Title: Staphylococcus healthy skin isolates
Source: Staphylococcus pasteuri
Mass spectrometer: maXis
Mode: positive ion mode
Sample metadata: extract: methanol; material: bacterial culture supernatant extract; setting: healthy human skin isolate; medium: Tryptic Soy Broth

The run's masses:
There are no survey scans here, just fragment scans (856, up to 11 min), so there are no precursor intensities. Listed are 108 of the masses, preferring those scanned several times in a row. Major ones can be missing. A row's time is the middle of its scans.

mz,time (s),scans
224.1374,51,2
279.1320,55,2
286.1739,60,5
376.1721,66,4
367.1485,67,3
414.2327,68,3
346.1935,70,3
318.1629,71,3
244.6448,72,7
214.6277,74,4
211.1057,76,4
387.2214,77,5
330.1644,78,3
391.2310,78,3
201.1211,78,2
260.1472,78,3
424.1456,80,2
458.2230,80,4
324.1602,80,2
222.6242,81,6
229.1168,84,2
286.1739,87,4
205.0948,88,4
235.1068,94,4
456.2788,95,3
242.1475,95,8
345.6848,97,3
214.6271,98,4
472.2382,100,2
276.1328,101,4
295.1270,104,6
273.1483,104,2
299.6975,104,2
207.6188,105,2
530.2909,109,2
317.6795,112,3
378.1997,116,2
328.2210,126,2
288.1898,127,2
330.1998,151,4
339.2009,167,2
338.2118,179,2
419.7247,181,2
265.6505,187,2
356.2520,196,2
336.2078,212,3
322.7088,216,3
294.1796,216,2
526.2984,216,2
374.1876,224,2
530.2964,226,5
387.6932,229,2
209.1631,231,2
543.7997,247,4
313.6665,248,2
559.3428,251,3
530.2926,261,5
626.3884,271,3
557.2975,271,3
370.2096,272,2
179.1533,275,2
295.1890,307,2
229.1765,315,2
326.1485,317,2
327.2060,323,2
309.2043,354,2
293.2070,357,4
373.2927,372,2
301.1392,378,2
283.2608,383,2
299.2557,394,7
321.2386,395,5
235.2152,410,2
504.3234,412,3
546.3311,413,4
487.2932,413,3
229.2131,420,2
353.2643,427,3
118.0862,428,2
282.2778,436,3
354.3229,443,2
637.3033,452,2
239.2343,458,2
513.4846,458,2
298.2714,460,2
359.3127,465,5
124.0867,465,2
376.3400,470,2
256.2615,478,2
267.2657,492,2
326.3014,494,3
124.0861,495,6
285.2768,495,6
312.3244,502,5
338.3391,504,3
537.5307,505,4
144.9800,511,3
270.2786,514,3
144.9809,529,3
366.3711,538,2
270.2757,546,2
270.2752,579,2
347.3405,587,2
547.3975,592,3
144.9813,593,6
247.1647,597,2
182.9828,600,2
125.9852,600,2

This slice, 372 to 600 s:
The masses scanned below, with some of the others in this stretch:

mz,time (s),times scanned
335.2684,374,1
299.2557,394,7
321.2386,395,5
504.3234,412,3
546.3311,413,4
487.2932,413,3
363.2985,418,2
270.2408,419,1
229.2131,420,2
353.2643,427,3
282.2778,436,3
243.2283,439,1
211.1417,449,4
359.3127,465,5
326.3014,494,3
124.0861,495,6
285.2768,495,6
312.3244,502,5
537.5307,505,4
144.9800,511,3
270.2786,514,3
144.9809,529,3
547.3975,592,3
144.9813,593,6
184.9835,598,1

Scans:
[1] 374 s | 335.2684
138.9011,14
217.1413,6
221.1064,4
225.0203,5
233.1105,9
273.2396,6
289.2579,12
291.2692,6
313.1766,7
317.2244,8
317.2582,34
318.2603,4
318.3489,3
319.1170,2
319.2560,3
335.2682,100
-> Ion formula probably C20H35N2O2+.

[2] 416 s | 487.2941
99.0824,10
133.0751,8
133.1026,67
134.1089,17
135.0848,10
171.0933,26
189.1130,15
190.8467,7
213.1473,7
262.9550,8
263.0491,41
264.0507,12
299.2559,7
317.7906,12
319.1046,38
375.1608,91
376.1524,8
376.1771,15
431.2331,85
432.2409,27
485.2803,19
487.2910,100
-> Ion formula probably C29H44O4P+. A better scan would help confirm this.

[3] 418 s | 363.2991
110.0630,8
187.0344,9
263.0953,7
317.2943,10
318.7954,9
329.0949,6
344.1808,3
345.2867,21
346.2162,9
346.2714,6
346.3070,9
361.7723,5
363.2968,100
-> Ion formula probably C22H39N2O2+.

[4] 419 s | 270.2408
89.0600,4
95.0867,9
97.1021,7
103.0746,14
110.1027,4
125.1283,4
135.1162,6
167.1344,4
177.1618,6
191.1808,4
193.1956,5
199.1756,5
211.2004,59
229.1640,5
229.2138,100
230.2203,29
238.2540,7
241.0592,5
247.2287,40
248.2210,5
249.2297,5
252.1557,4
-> Ion formula probably C16H32NO2+. Much of the strong signal is not assigned to this ion.

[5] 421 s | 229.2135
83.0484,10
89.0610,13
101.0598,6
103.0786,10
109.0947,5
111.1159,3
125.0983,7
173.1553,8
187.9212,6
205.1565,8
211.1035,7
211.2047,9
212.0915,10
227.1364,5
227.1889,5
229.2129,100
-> Composition C14H29O2+; not identified further. A better scan would help confirm this.

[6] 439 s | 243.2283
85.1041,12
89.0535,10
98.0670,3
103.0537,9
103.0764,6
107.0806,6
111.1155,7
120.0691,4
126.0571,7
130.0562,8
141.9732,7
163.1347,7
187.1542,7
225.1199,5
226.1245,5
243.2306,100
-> Ion formula probably C15H31O2+. A better scan would help confirm this.

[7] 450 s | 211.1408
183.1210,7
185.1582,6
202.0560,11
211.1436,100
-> Ion formula probably C11H19N2O2+. A better scan would help confirm this.

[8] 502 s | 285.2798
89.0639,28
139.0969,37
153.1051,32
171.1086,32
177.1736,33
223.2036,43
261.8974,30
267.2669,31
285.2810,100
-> Ion formula probably C18H37O2+.

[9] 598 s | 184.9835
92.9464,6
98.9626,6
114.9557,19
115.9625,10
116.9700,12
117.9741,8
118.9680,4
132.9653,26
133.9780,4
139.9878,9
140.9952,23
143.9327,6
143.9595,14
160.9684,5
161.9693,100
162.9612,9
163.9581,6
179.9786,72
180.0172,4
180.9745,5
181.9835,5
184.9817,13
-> Likely inorganic or metal-containing ion. A better scan would help confirm this. Estimated probability 0.78.

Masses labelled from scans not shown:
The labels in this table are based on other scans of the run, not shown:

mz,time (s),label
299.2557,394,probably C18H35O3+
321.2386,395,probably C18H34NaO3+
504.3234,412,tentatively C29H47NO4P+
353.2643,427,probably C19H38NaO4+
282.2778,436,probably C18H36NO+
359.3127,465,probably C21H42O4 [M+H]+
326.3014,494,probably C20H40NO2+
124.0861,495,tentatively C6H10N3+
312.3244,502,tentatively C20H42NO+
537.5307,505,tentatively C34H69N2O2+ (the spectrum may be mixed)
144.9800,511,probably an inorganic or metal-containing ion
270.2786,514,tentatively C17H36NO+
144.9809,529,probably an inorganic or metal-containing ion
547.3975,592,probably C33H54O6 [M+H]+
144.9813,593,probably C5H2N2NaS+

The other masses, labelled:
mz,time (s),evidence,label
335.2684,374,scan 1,tentatively C20H35N2O2+
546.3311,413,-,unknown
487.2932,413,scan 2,tentatively C29H44O4P+
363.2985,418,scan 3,tentatively C22H39N2O2+
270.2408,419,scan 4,tentatively C16H32NO2+ (the spectrum may be mixed)
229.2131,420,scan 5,probably C14H29O2+
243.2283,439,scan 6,tentatively C15H31O2+
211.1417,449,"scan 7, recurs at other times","tentatively C11H19N2O2+ (perhaps background, or a peak's tail)"
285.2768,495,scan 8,tentatively C18H37O2+
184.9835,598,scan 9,probably an inorganic or metal-containing ion